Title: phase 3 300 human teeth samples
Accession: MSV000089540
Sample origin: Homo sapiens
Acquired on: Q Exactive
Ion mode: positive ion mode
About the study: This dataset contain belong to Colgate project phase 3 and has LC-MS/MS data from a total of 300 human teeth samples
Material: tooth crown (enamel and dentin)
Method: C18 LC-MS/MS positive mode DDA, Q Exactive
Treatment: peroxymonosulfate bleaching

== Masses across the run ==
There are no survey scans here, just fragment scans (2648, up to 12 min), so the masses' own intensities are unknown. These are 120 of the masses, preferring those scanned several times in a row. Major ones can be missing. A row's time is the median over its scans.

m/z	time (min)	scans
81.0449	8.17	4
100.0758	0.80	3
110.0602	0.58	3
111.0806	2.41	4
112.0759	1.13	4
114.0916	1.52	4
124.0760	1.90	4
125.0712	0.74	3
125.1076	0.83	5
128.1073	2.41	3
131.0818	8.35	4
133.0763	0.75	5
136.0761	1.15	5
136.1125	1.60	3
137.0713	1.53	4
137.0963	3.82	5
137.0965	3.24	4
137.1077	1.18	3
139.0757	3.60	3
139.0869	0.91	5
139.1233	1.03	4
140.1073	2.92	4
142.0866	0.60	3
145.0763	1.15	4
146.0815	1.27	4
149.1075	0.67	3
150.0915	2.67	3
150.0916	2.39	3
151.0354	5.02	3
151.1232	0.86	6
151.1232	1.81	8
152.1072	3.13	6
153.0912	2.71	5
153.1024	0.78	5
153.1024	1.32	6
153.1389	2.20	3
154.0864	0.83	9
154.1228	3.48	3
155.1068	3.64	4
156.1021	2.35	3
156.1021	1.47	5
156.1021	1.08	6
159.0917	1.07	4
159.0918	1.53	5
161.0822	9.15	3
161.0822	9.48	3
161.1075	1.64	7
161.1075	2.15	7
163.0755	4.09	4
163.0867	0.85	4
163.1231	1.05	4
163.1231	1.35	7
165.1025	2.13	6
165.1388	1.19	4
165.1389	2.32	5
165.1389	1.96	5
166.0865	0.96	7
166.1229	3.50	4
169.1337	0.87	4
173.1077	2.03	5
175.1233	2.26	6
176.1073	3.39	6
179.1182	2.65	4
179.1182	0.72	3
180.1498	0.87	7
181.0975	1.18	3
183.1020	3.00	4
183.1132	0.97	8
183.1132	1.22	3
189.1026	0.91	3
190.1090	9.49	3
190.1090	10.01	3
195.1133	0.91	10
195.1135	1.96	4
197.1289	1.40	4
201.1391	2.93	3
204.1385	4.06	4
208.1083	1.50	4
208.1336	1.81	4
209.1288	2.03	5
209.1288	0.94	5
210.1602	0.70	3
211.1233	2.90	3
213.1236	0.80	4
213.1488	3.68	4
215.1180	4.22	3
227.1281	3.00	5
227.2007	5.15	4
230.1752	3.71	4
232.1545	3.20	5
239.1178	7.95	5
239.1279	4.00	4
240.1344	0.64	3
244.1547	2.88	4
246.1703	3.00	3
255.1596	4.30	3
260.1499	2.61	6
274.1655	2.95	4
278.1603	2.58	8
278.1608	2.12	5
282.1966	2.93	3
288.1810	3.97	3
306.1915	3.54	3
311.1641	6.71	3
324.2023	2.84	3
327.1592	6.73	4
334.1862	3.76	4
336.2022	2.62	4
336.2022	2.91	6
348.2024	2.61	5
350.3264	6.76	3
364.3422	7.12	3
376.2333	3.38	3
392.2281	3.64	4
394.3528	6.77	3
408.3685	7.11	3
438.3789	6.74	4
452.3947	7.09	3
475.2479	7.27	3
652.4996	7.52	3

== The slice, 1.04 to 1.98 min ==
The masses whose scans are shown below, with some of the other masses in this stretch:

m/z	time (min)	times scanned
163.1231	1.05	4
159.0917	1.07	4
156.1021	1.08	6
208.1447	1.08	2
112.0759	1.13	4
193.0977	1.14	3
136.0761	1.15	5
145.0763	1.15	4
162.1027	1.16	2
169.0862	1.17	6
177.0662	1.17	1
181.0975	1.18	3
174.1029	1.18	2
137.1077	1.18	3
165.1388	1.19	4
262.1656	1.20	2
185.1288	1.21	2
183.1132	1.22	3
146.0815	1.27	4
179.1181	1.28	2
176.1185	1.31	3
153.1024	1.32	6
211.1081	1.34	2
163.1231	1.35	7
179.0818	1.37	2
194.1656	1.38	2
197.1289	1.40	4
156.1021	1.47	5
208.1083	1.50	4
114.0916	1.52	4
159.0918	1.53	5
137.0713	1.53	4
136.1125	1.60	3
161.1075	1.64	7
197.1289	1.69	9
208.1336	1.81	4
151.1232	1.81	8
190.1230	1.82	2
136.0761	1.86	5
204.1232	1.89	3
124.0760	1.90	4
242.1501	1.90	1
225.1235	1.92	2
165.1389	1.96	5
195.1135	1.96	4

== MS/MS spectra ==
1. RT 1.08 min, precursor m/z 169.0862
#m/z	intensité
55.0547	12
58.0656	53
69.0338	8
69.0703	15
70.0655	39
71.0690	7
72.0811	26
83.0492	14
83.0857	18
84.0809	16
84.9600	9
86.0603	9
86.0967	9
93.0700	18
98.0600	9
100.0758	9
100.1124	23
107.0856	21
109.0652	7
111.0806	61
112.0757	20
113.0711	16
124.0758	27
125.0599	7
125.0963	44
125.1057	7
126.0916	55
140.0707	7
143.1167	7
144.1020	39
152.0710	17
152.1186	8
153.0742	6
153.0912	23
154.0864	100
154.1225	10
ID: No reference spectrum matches. Formula: undetermined. Precursor loses CO2 to 125.0963, C3H2O3 to 83.0857. Small ions: 140.0707 C7H10NO2+, 125.0963 C8H13O+, 125.0599 C7H9O2+, 124.0758 C7H10NO+, 113.0711 C5H9N2O+, 112.0757 C6H10NO+, 111.0806 C7H11O+, 109.0652 C7H9O+, 107.0856 C8H11+, 100.0758 C5H10NO+, 98.0600 C5H8NO+, 93.0700 C7H9+, 83.0857 C6H11+, 83.0492 C5H7O+, 69.0703 C5H9+, 69.0338 C4H5O+, 58.0656 C3H8N+, 55.0547 C4H7+.

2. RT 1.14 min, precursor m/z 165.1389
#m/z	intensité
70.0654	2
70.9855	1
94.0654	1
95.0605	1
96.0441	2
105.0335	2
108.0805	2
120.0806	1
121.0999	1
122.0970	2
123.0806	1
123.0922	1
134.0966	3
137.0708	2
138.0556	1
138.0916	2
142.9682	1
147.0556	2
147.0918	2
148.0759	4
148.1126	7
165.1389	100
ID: The ion is C10H17N2+.

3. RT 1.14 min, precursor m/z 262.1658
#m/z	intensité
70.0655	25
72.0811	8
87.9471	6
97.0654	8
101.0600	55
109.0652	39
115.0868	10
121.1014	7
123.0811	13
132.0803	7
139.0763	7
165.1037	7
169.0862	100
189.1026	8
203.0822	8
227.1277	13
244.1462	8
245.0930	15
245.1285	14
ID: Ion formula probably C12H24NO5+. Confidence 0.86.
Assigned peaks:
227.1277 C12H19O4+ (H2O + NH3 lost)
169.0862 C9H13O3+
139.0763 C8H11O2+
121.1014 C9H13+
109.0652 C7H9O+
101.0600 C5H9O2+
97.0654 C6H9O+

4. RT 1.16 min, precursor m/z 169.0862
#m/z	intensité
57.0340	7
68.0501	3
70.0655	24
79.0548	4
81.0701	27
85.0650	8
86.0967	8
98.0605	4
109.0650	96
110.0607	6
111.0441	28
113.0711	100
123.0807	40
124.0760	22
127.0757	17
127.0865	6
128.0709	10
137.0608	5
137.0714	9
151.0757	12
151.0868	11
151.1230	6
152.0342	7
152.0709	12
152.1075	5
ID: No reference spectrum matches. Formula: undetermined. Precursor loses H2O to 151.0757, C2H2O to 127.0757, C2H4O2 to 109.0650. Small ions: 151.0757 C9H11O2+, 137.0714 C7H9N2O+, 128.0709 C6H10NO2+, 127.0865 C6H11N2O+, 127.0757 C7H11O2+, 124.0760 C7H10NO+, 113.0711 C5H9N2O+, 111.0441 C6H7O2+, 110.0607 C6H8NO+, 109.0650 C7H9O+, 85.0650 C5H9O+, 81.0701 C6H9+, 57.0340 C3H5O+.

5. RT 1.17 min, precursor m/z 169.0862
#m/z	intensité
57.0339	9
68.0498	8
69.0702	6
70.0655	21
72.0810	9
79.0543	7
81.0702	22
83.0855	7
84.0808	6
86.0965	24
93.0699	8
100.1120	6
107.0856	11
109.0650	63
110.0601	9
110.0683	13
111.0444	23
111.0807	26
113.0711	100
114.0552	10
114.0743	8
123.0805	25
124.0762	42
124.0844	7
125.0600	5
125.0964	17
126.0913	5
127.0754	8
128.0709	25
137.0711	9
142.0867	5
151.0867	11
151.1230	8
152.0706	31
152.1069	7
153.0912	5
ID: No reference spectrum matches. Formula: undetermined. Precursor loses CO2 to 125.0964, C2H4O2 to 109.0650. Small ions: 137.0711 C7H9N2O+, 128.0709 C6H10NO2+, 127.0754 C7H11O2+, 125.0964 C8H13O+, 125.0600 C7H9O2+, 124.0762 C7H10NO+, 114.0552 C5H8NO2+, 113.0711 C5H9N2O+, 111.0807 C7H11O+, 111.0444 C6H7O2+, 110.0601 C6H8NO+, 109.0650 C7H9O+, 107.0856 C8H11+, 93.0699 C7H9+, 83.0855 C6H11+, 81.0702 C6H9+, 79.0543 C6H7+, 69.0702 C5H9+, 57.0339 C3H5O+.

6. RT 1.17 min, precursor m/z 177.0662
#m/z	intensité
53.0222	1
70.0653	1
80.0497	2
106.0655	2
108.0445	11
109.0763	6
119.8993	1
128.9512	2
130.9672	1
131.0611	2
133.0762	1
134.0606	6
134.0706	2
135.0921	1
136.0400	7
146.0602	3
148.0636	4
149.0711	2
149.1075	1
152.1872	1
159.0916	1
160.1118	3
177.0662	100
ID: The ion is C9H9N2O2+. Confidence 0.99.
Assigned peaks:
177.0662 C9H9N2O2+ (precursor)
149.0711 C8H9N2O+ (CO lost)
148.0636 C8H8N2O+•
136.0400 C7H6NO2+ (C2H3N lost)
134.0606 C8H8NO+ (HNCO lost)
133.0762 C8H9N2+ (CO2 lost)
131.0611 C8H7N2+ (CH2O2 lost)
108.0445 C6H6NO+ (C3H3NO lost)
106.0655 C7H8N+ (C2HNO2 lost)
80.0497 C5H6N+ (C4H3NO2 lost)

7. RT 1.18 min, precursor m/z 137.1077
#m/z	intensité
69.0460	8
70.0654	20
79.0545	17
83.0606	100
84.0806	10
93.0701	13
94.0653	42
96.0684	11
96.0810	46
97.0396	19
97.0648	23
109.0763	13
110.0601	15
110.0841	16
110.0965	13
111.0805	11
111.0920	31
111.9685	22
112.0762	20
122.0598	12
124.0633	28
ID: Ion formula probably C8H13N2+. Possibly formed in the source. Confidence 0.77.
Assigned peaks:
111.0920 C6H11N2+ (C2H2 lost)
110.0965 C7H12N+ (HCN lost)
109.0763 C6H9N2+ (C2H4 lost)
96.0810 C6H10N+ (C2H3N lost)
94.0653 C6H8N+ (C2H5N lost)
93.0701 C7H9+ (CH4N2 lost)
84.0806 C5H10N+ (C3H3N lost)
83.0606 C4H7N2+ (C4H6 lost)
79.0545 C6H7+ (C2H6N2 lost)
70.0654 C4H8N+ (C4H5N lost)

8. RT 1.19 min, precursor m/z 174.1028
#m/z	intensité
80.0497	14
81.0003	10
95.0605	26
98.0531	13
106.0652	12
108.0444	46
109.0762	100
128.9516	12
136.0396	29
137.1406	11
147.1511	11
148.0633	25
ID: Ion formula probably C10H12N3+. Some main peaks are unassigned, so the spectrum may be mixed.

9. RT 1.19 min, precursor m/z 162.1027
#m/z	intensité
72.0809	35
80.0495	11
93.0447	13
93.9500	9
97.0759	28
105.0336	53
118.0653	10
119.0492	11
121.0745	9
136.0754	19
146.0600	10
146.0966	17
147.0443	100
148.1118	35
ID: The ion is C9H12N3+. A better scan would help confirm this. Some main peaks are unassigned, so the spectrum may be mixed.

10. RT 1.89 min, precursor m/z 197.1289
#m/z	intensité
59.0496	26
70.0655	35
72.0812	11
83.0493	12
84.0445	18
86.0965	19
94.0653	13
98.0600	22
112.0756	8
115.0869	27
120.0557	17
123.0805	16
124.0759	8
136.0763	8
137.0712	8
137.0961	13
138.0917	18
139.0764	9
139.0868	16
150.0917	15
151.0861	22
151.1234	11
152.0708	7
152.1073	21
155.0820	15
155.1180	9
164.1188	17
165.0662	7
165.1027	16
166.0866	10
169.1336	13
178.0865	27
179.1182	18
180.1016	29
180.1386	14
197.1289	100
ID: The ion is C10H17N2O2+. Confidence 0.94.
Assigned peaks:
197.1289 C10H17N2O2+ (precursor)
180.1016 C10H14NO2+ (NH3 lost)
179.1182 C10H15N2O+ (H2O lost)
169.1336 C9H17N2O+ (CO lost)
166.0866 C9H12NO2+ (CH5N lost)
165.1027 C9H13N2O+ (CH4O lost)
155.1180 C8H15N2O+ (C2H2O lost)
155.0820 C7H11N2O2+ (C3H6 lost)
152.1073 C9H14NO+ (CH3NO lost)
152.0708 C8H10NO2+ (C2H7N lost)
151.1234 C9H15N2+ (CH2O2 lost)
151.0861 C8H11N2O+ (C2H6O lost)
150.0917 C9H12NO+ (CH5NO lost)
139.0868 C7H11N2O+ (C3H6O lost)
139.0764 C8H11O2+ (C2H6N2 lost)
138.0917 C8H12NO+ (C2H5NO lost)
137.0961 C9H13O+ (CH4N2O lost)
137.0712 C7H9N2O+ (C3H8O lost)
136.0763 C8H10NO+ (C2H7NO lost)
124.0759 C7H10NO+ (C3H7NO lost)
115.0869 C5H11N2O+ (C5H6O lost)
112.0756 C6H10NO+ (C4H7NO lost)
98.0600 C5H8NO+ (C5H9NO lost)
94.0653 C6H8N+
86.0965 C5H12N+
84.0445 C4H6NO+
83.0493 C5H7O+
72.0812 C4H10N+
70.0655 C4H8N+
59.0496 C3H7O+

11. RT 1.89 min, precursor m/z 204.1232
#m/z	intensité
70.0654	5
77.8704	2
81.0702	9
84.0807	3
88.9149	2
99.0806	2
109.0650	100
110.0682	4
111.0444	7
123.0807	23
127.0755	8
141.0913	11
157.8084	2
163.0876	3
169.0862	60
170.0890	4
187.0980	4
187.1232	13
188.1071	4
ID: The ion is C9H18NO4+. Confidence 1.00.
Assigned peaks:
169.0862 C9H13O3+ (H2O + NH3 lost)
141.0913 C8H13O2+ (CH5NO2 lost)
127.0755 C7H11O2+ (C2H7NO2 lost)
111.0444 C6H7O2+
109.0650 C7H9O+
81.0702 C6H9+

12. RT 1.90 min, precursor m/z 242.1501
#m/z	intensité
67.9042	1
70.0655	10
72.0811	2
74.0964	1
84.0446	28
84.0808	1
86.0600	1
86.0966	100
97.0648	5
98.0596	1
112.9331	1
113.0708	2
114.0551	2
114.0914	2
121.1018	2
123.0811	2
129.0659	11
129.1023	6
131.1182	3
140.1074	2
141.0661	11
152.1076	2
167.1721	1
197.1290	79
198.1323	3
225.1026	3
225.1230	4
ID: [M+H]+ of C11H19N3O3; a weak lead is CC(C)CC1NC(=O)C(CCC(N)=O)NC1=O or something close to it. Confidence 0.50. Class: Carboxylic acids and derivatives.
Assigned peaks:
197.1290 C10H17N2O2+ (CH3NO lost)
141.0661 C6H9N2O2+
129.1023 C6H13N2O+
129.0659 C5H9N2O2+
97.0648 C6H9O+
86.0966 C5H12N+
84.0446 C4H6NO+
70.0655 C4H8N+

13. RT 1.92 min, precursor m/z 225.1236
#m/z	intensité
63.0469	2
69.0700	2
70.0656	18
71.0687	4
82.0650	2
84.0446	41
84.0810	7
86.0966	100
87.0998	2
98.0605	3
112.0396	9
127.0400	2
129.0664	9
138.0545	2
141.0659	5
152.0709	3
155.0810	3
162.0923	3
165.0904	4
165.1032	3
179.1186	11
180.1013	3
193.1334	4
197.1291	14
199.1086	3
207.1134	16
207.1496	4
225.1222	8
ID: Elutes with scan 12, and together they fit one molecule, C11H19N3O3, as [M+H]+ there and [M+H-NH3]+ here. That would make the ion C11H17N2O3+.
Assigned peaks:
225.1222 C11H17N2O3+ (precursor)
207.1134 C11H15N2O2+ (H2O lost)
197.1291 C10H17N2O2+ (CO lost)
179.1186 C10H15N2O+ (CH2O2 lost)
141.0659 C6H9N2O2+ (C5H8O lost)
129.0664 C5H9N2O2+ (C6H8O lost)
112.0396 C5H6NO2+
86.0966 C5H12N+
84.0810 C5H10N+
84.0446 C4H6NO+
70.0656 C4H8N+

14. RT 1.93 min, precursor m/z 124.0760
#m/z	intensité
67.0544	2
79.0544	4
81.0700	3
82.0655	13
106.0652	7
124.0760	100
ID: The ion is C7H10NO+. Confidence 0.99.
Assigned peaks:
124.0760 C7H10NO+ (precursor)
106.0652 C7H8N+ (H2O lost)
82.0655 C5H8N+ (C2H2O lost)
81.0700 C6H9+ (HNCO lost)
79.0544 C6H7+ (CH3NO lost)
67.0544 C5H7+ (C2H3NO lost)

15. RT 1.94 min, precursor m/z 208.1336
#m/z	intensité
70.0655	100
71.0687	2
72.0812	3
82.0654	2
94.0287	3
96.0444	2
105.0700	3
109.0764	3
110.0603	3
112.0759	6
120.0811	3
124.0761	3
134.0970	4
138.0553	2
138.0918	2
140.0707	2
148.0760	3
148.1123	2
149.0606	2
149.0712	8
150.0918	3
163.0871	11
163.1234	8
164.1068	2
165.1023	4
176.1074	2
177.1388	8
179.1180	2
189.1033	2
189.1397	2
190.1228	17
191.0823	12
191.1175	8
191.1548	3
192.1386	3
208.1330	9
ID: The ion is C12H18NO2+. Confidence 0.99.
Assigned peaks:
208.1330 C12H18NO2+ (precursor)
190.1228 C12H16NO+ (H2O lost)
112.0759 C6H10NO+ (C6H8O lost)
70.0655 C4H8N+

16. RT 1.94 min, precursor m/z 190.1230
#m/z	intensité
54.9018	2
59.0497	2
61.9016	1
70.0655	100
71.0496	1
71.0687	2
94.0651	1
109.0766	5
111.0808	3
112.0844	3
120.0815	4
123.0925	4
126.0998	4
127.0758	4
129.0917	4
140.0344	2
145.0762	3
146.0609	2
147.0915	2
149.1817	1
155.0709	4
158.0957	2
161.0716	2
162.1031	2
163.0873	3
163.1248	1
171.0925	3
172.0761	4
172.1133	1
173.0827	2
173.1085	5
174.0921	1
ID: The ion is C12H16NO+. Confidence 0.92.
Assigned peaks:
70.0655 C4H8N+

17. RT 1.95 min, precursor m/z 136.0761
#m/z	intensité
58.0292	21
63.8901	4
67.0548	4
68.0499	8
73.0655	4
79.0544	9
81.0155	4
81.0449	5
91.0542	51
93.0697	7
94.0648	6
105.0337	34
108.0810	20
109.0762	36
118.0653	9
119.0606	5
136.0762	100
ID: The ion is C8H10NO+. Confidence 0.99.
Assigned peaks:
136.0762 C8H10NO+ (precursor)
118.0653 C8H8N+ (H2O lost)
108.0810 C7H10N+ (CO lost)
105.0337 C7H5O+ (CH5N lost)
94.0648 C6H8N+ (C2H2O lost)
93.0697 C7H9+ (HNCO lost)
91.0542 C7H7+ (CH3NO lost)
79.0544 C6H7+ (C2H3NO lost)
68.0499 C4H6N+ (C4H4O lost)
67.0548 C5H7+ (C3H3NO lost)
58.0292 C2H4NO+ (C6H6 lost)

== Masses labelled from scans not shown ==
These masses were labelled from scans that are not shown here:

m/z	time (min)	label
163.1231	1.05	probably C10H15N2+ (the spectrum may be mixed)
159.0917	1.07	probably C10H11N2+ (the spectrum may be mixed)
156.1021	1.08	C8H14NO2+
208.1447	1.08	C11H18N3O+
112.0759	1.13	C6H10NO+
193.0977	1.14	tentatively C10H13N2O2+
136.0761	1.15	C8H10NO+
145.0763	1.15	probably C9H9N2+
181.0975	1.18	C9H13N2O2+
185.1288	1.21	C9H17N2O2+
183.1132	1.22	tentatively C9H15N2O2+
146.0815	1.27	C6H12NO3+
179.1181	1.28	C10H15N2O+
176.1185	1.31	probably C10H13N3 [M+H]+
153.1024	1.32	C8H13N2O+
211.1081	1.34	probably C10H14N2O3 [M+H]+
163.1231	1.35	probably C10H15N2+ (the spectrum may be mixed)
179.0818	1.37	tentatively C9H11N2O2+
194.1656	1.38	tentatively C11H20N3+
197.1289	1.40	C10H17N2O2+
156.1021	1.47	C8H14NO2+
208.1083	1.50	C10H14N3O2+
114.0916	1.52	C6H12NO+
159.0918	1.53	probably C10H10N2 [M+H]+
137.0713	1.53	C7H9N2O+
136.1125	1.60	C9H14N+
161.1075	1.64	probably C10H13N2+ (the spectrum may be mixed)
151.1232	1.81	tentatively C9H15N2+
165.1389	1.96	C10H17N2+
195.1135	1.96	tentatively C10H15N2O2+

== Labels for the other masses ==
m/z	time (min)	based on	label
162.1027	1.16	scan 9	probably C9H12N3+ (the spectrum may be mixed)
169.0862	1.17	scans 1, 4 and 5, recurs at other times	unassigned (perhaps background, or a peak's tail)
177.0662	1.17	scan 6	C9H9N2O2+
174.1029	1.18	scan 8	tentatively C10H12N3+ (the spectrum may be mixed)
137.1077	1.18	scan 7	tentatively C8H13N2+
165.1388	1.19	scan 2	probably C10H17N2+
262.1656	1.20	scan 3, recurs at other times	tentatively C12H24NO5+ (perhaps background, or a peak's tail)
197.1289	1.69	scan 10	C10H17N2O2+
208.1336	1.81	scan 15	C12H18NO2+
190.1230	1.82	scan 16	C12H16NO+
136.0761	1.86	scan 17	C8H10NO+
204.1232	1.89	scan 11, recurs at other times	C9H18NO4+ (perhaps background, or a peak's tail)
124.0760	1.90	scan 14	C7H10NO+
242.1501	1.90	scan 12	tentatively CC(C)CC1NC(=O)C(CCC(N)=O)NC1=O or an isomer, C11H19N3O3 [M+H]+
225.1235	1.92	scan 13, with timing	probably [M+H-NH3]+ of the molecule that gives 242.1501 (tentatively CC(C)CC1NC(=O)C(CCC(N)=O)NC1=O or an isomer)

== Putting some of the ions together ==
- At 1.90 min, 2 masses probably come from one molecule, tentatively CC(C)CC1NC(=O)C(CCC(N)=O)NC1=O or an isomer (C11H19N3O3): 242.1501 [M+H]+ and 225.1235 [M+H-NH3]+.